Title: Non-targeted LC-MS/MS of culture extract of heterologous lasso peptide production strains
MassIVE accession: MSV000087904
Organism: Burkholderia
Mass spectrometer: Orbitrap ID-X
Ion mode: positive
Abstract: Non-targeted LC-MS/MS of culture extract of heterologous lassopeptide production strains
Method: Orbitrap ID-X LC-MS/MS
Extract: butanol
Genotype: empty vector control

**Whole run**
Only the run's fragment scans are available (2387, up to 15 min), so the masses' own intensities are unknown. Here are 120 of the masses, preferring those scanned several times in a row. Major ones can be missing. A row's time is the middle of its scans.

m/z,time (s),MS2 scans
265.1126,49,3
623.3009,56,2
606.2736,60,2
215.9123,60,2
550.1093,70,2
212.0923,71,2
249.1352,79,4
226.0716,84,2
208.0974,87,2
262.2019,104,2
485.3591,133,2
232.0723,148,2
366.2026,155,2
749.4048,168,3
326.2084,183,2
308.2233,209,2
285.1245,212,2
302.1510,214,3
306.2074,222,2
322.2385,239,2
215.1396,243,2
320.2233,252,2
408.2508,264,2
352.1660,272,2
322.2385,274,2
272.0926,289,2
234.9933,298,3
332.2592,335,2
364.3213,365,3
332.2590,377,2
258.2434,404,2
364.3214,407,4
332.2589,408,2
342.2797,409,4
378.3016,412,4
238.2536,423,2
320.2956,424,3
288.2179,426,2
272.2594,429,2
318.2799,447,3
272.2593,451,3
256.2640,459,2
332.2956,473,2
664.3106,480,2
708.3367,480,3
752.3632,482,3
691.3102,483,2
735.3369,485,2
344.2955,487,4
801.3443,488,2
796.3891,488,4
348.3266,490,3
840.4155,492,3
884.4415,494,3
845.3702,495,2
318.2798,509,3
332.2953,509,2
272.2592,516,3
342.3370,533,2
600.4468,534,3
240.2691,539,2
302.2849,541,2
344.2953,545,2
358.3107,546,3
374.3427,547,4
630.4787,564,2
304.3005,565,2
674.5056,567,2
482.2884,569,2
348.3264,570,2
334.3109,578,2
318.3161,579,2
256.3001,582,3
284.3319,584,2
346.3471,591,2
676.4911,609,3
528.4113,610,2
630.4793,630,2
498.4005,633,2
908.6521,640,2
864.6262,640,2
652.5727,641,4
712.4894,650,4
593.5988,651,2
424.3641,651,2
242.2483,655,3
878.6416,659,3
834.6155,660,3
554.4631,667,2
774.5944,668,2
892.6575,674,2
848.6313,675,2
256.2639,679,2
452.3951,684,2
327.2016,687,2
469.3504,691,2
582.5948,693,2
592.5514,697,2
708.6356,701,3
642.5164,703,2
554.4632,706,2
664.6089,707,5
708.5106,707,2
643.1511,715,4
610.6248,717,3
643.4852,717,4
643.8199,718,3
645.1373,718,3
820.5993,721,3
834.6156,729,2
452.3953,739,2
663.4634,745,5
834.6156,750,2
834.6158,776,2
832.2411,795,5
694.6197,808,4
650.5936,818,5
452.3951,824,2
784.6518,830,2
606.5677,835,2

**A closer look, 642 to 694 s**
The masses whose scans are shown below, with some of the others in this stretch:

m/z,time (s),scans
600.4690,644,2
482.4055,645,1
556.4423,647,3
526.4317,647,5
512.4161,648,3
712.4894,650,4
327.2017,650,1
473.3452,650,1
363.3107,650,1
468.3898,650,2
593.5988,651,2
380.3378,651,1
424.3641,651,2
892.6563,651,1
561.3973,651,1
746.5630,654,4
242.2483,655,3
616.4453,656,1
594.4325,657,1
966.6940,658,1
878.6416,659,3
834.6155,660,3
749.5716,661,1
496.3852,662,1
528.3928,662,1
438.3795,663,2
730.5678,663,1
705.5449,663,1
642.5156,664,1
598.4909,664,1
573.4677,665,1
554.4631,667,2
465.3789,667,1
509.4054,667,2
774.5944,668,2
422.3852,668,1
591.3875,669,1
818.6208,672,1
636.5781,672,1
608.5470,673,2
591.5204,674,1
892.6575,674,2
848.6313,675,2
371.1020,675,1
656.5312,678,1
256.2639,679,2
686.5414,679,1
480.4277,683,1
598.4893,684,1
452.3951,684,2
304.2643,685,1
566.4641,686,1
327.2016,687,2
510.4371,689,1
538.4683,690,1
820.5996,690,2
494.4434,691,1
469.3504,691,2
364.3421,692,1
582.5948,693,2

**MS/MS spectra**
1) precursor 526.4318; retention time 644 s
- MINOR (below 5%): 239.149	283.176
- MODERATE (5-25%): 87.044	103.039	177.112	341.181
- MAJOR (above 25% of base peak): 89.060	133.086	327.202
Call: Likely formula C27H56O8 ([M+NH4]+, ion C27H60NO8+). Likely class: Organooxygen compounds.
Peaks: 327.202 = C14H31O8+ (C13H29N lost); 283.176 = C12H27O7+; 239.149 = C10H23O6+; 103.039 = C4H7O3+; 87.044 = C4H7O2+
Ranked candidates for C27H56O8 [M+NH4]+: 0.18 CCCCCCCCCCCCCOCCOCCOCCOCCOCCOCCOCCO; 0.06 CCCCCCCCCCCC(C)OCCOCCOCCOCCOCCOCCOCCO (in silico); 0.76 none of these

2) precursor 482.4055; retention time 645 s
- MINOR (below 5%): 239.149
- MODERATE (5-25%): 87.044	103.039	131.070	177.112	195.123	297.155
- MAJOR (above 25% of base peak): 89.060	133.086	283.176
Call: Likely formula C25H52O7 ([M+NH4]+, ion C25H56NO7+). Likely class: Organooxygen compounds.
Peaks: 283.176 = C12H27O7+ (C13H29N lost); 239.149 = C10H23O6+; 195.123 = C8H19O5+; 131.070 = C6H11O3+; 103.039 = C4H7O3+; 87.044 = C4H7O2+
Ranked candidates for C25H52O7 [M+NH4]+: 0.27 CCCCCCCCCCCCCOCCOCCOCCOCCOCCOCCO; 0.08 CCCCCCCCCCCC(C)OCCOCCOCCOCCOCCOCCO (in silico); 0.65 none of these

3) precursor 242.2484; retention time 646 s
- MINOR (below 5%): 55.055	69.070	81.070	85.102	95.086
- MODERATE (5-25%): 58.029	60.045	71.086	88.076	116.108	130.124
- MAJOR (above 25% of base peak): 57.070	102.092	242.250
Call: Small ions: 88.076 C4H10NO+, 85.102 C6H13+, 71.086 C5H11+, 69.070 C5H9+, 60.045 C2H6NO+, 58.029 C2H4NO+, 57.070 C4H9+, 55.055 C4H7+.

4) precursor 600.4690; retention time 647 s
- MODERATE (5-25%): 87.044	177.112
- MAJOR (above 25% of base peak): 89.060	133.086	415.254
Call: [M+NH4]+ of C30H62O10; probably Polidocanol, CCCCCCCCCCCCOCCOCCOCCOCCOCCOCCOCCOCCOCCO or a near isomer. Likely class: Organooxygen compounds.
Peaks: 415.254 = C18H39O10+ (C12H27N lost); 177.112 = C8H17O4+; 133.086 = C6H13O3+; 89.060 = C4H9O2+; 87.044 = C4H7O2+

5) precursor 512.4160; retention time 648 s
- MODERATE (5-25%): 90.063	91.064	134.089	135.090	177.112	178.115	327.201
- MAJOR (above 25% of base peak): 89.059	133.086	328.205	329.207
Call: Tentative composition C26H58NO8+. This ion alone may not settle the call.
Peaks: 327.201 = C14H31O8+ (C12H27N lost); 177.112 = C8H17O4+; 133.086 = C6H13O3+; 89.059 = C4H9O2+

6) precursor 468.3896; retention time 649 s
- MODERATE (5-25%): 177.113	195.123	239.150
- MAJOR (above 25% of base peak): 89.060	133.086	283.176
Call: Likely formula C24H50O7 ([M+NH4]+, ion C24H54NO7+). Likely class: Organooxygen compounds.
Peaks: 283.176 = C12H27O7+ (C12H27N lost); 239.150 = C10H23O6+; 195.123 = C8H19O5+
Ranked candidates for C24H50O7 [M+NH4]+: 0.38 Hexaethylene glycol monododecyl ether, CCCCCCCCCCCCOCCOCCOCCOCCOCCOCCO; 0.05 CCCCCCCCCCC(C)OCCOCCOCCOCCOCCOCCO (in silico); 0.57 none of these

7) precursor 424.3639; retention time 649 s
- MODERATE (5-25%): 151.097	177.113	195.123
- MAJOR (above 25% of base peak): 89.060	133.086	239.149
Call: [M+NH4]+ of C22H46O6; probably Laureth-5, CCCCCCCCCCCCOCCOCCOCCOCCOCCO or a near isomer. Likely class: Organooxygen compounds.
Peaks: 239.149 = C10H23O6+ (C12H27N lost); 195.123 = C8H19O5+; 151.097 = C6H15O4+
Ranked candidates for C22H46O6 [M+NH4]+: 0.27 Laureth-5, CCCCCCCCCCCCOCCOCCOCCOCCOCCO; 0.17 CCCCCCCCCCC(C)OCCOCCOCCOCCOCCO; 0.09 CCCCCCCCCC(CC)OCCOCCOCCOCCOCCO; 0.04 CCCCCCCC(CCCC)OCCOCCOCCOCCOCCO; 0.43 none of these

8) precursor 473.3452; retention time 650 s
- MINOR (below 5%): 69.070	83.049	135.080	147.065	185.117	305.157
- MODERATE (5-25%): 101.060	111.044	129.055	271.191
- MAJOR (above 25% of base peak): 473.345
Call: Likely formula C24H50O7 ([M+Na]+, ion C24H50NaO7+). Likely class: Organooxygen compounds. This ion alone may not settle the call.
Peaks: 473.345 = C24H50NaO7+ precursor; 305.157 = C12H26NaO7+ (C12H24 lost); 185.117 = C10H17O3+; 147.065 = C6H11O4+; 135.080 = C9H11O+; 129.055 = C6H9O3+; 111.044 = C6H7O2+; 101.060 = C5H9O2+; 83.049 = C5H7O+; 69.070 = C5H9+

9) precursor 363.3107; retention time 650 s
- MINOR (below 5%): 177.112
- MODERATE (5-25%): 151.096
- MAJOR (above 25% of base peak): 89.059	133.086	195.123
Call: Tentatively 3,6,9,12-Tetraoxatetracosan-1-ol, CCCCCCCCCCCCOCCOCCOCCOCCO or a related isomer (C20H42O5, [M+H]+). Likely class: Organooxygen compounds.
Peaks: 195.123 = C8H19O5+ (C12H24 lost); 151.096 = C6H15O4+

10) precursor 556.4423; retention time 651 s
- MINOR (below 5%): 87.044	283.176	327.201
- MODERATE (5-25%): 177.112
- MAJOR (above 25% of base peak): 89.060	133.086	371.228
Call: [M+NH4]+ of C28H58O9; probably Octaethylene glycol monododecyl ether, CCCCCCCCCCCCOCCOCCOCCOCCOCCOCCOCCOCCO or a near isomer. Likely class: Organooxygen compounds.
Peaks: 371.228 = C16H35O9+ (C12H27N lost); 327.201 = C14H31O8+; 283.176 = C12H27O7+; 177.112 = C8H17O4+; 133.086 = C6H13O3+; 89.060 = C4H9O2+; 87.044 = C4H7O2+

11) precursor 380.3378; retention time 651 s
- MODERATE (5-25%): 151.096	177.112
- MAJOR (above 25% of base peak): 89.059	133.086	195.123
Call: Appears at about the same time as scan 9, and together they fit one molecule, C20H42O5, as [M+H]+ there and [M+NH4]+ here. Tentatively 3,6,9,12-Tetraoxatetracosan-1-ol, CCCCCCCCCCCCOCCOCCOCCOCCO or a related isomer (C20H42O5, [M+NH4]+). Likely class: Organooxygen compounds.
Peaks: 195.123 = C8H19O5+ (C12H27N lost); 151.096 = C6H15O4+

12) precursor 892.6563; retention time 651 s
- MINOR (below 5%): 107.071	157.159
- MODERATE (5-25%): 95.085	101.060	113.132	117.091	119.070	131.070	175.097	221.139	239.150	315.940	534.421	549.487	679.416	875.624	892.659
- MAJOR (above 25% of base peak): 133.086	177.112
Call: Small ions: 133.086 C6H13O3+, 131.070 C6H11O3+, 119.070 C5H11O3+, 117.091 C6H13O2+, 113.132 C8H17+, 101.060 C5H9O2+, 95.085 C7H11+. Commonly read as 133.086 (polyethylene glycol unit), though other structures fit.

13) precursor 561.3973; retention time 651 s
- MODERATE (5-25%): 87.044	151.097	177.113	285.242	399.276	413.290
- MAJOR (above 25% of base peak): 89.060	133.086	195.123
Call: [M+Na]+ of C28H58O9; probably Octaethylene glycol monododecyl ether, CCCCCCCCCCCCOCCOCCOCCOCCOCCOCCOCCOCCO or a near isomer. Likely class: Organooxygen compounds. This ion alone may not settle the call.
Peaks: 285.242 = C17H33O3+; 195.123 = C8H19O5+; 177.113 = C8H17O4+; 151.097 = C6H15O4+; 133.086 = C6H13O3+; 89.060 = C4H9O2+; 87.044 = C4H7O2+

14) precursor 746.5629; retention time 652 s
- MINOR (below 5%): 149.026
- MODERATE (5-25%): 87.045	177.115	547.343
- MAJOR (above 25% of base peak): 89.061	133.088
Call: Tentative composition C37H80NO13+.

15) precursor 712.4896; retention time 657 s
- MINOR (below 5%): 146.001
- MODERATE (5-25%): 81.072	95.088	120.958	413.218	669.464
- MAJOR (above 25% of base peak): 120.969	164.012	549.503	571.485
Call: Likely formula C37H72NO8P ([M+Na]+, ion C37H72NNaO8P+).
Peaks: 571.485 = C34H68O4P+ (C3H4NNaO4 lost); 120.969 = C2H2O4P+

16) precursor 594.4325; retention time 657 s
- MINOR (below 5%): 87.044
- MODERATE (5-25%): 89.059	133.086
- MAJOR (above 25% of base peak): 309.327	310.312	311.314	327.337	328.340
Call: Small ions: 133.086 C6H13O3+, 89.059 C4H9O2+. Commonly read as 89.059 (polyethylene glycol unit), though other structures fit.

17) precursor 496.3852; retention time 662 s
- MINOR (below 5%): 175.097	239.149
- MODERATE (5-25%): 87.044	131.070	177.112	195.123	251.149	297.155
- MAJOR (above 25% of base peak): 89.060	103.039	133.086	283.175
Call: Likely formula C25H50O8 ([M+NH4]+, ion C25H54NO8+).
Peaks: 297.155 = C12H25O8+ (C13H29N lost); 283.175 = C12H27O7+; 251.149 = C11H23O6+; 239.149 = C10H23O6+; 195.123 = C8H19O5+; 177.112 = C8H17O4+; 175.097 = C8H15O4+; 133.086 = C6H13O3+; 131.070 = C6H11O3+; 103.039 = C4H7O3+; 89.060 = C4H9O2+; 87.044 = C4H7O2+

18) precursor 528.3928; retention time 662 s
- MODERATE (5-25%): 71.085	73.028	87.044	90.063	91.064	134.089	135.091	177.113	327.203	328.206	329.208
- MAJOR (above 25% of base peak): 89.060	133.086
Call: Small ions: 133.086 C6H13O3+, 89.060 C4H9O2+, 87.044 C4H7O2+, 73.028 C3H5O2+, 71.085 C5H11+. Commonly read as 133.086 (polyethylene glycol unit), 89.060 (polyethylene glycol unit), though other structures fit.

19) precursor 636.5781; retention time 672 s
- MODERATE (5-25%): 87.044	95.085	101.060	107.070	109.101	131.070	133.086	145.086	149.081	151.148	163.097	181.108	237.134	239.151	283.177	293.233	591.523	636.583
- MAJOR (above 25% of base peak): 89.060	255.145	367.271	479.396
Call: Small ions: 163.097 C7H15O4+, 151.148 C11H19+, 149.081 C6H13O4+, 145.086 C7H13O3+, 133.086 C6H13O3+, 131.070 C6H11O3+, 109.101 C8H13+, 107.070 C4H11O3+, 101.060 C5H9O2+, 95.085 C7H11+, 89.060 C4H9O2+, 87.044 C4H7O2+. Commonly read as 133.086 (polyethylene glycol unit), 89.060 (polyethylene glycol unit), though other structures fit.

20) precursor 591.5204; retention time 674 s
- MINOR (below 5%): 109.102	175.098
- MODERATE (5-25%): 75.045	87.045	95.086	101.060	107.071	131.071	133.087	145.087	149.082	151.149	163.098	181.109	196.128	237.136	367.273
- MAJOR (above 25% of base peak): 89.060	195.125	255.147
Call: Composition C34H71O7+; not identified further. This ion alone may not settle the call.
Peaks: 109.102 = C8H13+; 107.071 = C4H11O3+; 101.060 = C5H9O2+; 95.086 = C7H11+; 87.045 = C4H7O2+; 75.045 = C3H7O2+

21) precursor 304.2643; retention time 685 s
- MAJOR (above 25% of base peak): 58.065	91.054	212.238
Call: Tentative composition C20H34NO+. This spectrum alone may not be enough to confirm it.
Peaks: 212.238 = C14H30N+ (C6H4O lost); 91.054 = C7H7+; 58.065 = C3H8N+
Ranked candidates for C20H33NO [M+H]+: 0.12 CCCCCCCC(=O)Nc1c(C(C)C)cccc1C(C)C (in silico); 0.88 none of these

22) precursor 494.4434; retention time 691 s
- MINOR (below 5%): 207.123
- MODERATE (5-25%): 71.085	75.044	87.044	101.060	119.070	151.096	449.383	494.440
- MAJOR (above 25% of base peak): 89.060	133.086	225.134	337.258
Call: Tentative composition C27H60NO6+.
Peaks: 494.440 = C27H60NO6+ precursor; 449.383 = C25H53O6+ (C2H7N lost); 337.258 = C17H37O6+ (C10H23N lost); 225.134 = C9H21O6+; 207.123 = C9H19O5+; 151.096 = C6H15O4+; 119.070 = C5H11O3+; 101.060 = C5H9O2+; 87.044 = C4H7O2+; 75.044 = C3H7O2+; 71.085 = C5H11+

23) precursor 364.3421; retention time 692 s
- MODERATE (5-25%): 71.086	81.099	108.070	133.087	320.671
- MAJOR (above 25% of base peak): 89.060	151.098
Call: Small ions: 151.098 C7H11N4+, 89.060 C4H9O2+, 71.086 C5H11+. Commonly read as 89.060 (polyethylene glycol unit), though other structures fit.

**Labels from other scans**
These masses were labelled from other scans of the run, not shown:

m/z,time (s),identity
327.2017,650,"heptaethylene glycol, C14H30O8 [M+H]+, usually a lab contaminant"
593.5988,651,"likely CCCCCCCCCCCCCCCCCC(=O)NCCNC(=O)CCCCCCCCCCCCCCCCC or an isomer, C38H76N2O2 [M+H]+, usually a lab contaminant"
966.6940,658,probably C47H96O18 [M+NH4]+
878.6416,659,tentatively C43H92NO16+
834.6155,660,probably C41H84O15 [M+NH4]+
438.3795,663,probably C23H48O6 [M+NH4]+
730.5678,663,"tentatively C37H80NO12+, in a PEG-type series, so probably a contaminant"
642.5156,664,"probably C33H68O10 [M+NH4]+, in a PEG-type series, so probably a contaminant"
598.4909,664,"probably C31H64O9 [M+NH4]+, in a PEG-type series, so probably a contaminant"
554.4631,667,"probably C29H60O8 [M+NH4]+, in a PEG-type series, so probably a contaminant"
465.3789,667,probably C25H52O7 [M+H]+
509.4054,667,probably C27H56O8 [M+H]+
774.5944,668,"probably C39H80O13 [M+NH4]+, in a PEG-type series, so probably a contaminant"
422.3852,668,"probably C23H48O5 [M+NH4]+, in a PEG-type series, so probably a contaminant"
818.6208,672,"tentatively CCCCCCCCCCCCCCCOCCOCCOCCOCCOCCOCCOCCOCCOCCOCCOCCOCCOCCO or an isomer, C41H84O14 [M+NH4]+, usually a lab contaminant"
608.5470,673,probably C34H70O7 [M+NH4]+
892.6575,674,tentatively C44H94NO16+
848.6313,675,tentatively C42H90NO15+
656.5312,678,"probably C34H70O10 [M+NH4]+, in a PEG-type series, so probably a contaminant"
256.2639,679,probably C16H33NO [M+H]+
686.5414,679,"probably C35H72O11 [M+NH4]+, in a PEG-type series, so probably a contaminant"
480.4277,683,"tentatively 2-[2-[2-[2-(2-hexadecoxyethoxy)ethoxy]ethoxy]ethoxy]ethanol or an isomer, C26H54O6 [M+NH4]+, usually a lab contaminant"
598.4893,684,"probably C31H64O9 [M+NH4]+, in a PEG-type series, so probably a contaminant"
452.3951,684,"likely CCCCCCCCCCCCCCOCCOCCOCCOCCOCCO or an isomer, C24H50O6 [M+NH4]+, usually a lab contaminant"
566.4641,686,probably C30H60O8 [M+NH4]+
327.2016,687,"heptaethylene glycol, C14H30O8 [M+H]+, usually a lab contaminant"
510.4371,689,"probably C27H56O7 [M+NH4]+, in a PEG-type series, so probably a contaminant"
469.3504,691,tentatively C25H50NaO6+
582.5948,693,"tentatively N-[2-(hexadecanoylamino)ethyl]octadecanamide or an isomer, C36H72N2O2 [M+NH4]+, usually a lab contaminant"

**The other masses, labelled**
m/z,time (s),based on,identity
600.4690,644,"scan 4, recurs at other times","likely Polidocanol or an isomer, C30H62O10 [M+NH4]+, usually a lab contaminant (perhaps background, or a peak's tail)"
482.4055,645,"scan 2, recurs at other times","probably C25H52O7 [M+NH4]+ (perhaps background, or a peak's tail)"
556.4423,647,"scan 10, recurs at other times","likely Octaethylene glycol monododecyl ether or an isomer, C28H58O9 [M+NH4]+, usually a lab contaminant (perhaps background, or a peak's tail)"
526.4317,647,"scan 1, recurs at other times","probably C27H56O8 [M+NH4]+ (perhaps background, or a peak's tail)"
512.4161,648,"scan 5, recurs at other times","tentatively C26H58NO8+ (perhaps background, or a peak's tail)"
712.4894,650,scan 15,probably C37H72NO8P [M+Na]+
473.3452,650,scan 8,probably C24H50O7 [M+Na]+
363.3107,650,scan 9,"tentatively 3,6,9,12-Tetraoxatetracosan-1-ol or an isomer, C20H42O5 [M+H]+, usually a lab contaminant"
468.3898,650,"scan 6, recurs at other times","probably C24H50O7 [M+NH4]+ (perhaps background, or a peak's tail)"
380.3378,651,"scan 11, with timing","probably [M+NH4]+ of the molecule that gives 363.3107 (tentatively 3,6,9,12-Tetraoxatetracosan-1-ol or an isomer), usually a lab contaminant"
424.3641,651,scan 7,"likely Laureth-5 or an isomer, C22H46O6 [M+NH4]+, usually a lab contaminant"
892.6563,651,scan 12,not assigned
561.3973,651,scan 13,"likely Octaethylene glycol monododecyl ether or an isomer, C28H58O9 [M+Na]+, usually a lab contaminant"
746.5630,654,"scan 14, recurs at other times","tentatively C37H80NO13+ (perhaps background, or a peak's tail)"
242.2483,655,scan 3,not assigned
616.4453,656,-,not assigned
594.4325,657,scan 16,not assigned
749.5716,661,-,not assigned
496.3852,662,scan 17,probably C25H50O8 [M+NH4]+
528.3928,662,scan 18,not assigned
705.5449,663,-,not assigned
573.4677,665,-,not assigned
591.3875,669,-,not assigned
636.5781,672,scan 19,not assigned
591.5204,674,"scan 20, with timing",probably [M+H]+ of the molecule that gives 608.5470 (C34H70O7)
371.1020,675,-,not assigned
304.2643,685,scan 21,tentatively C20H34NO+
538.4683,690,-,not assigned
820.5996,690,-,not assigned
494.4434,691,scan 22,tentatively C27H60NO6+
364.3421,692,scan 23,not assigned

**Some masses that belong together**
- At 650 s, 2 masses probably come from one molecule, tentatively 3,6,9,12-Tetraoxatetracosan-1-ol or an isomer (C20H42O5), usually a lab contaminant: 363.3107 [M+H]+ and 380.3378 [M+NH4]+.
- At 673 s, 2 masses probably come from one molecule, C34H70O7: 608.5470 [M+NH4]+ and 591.5204 [M+H]+.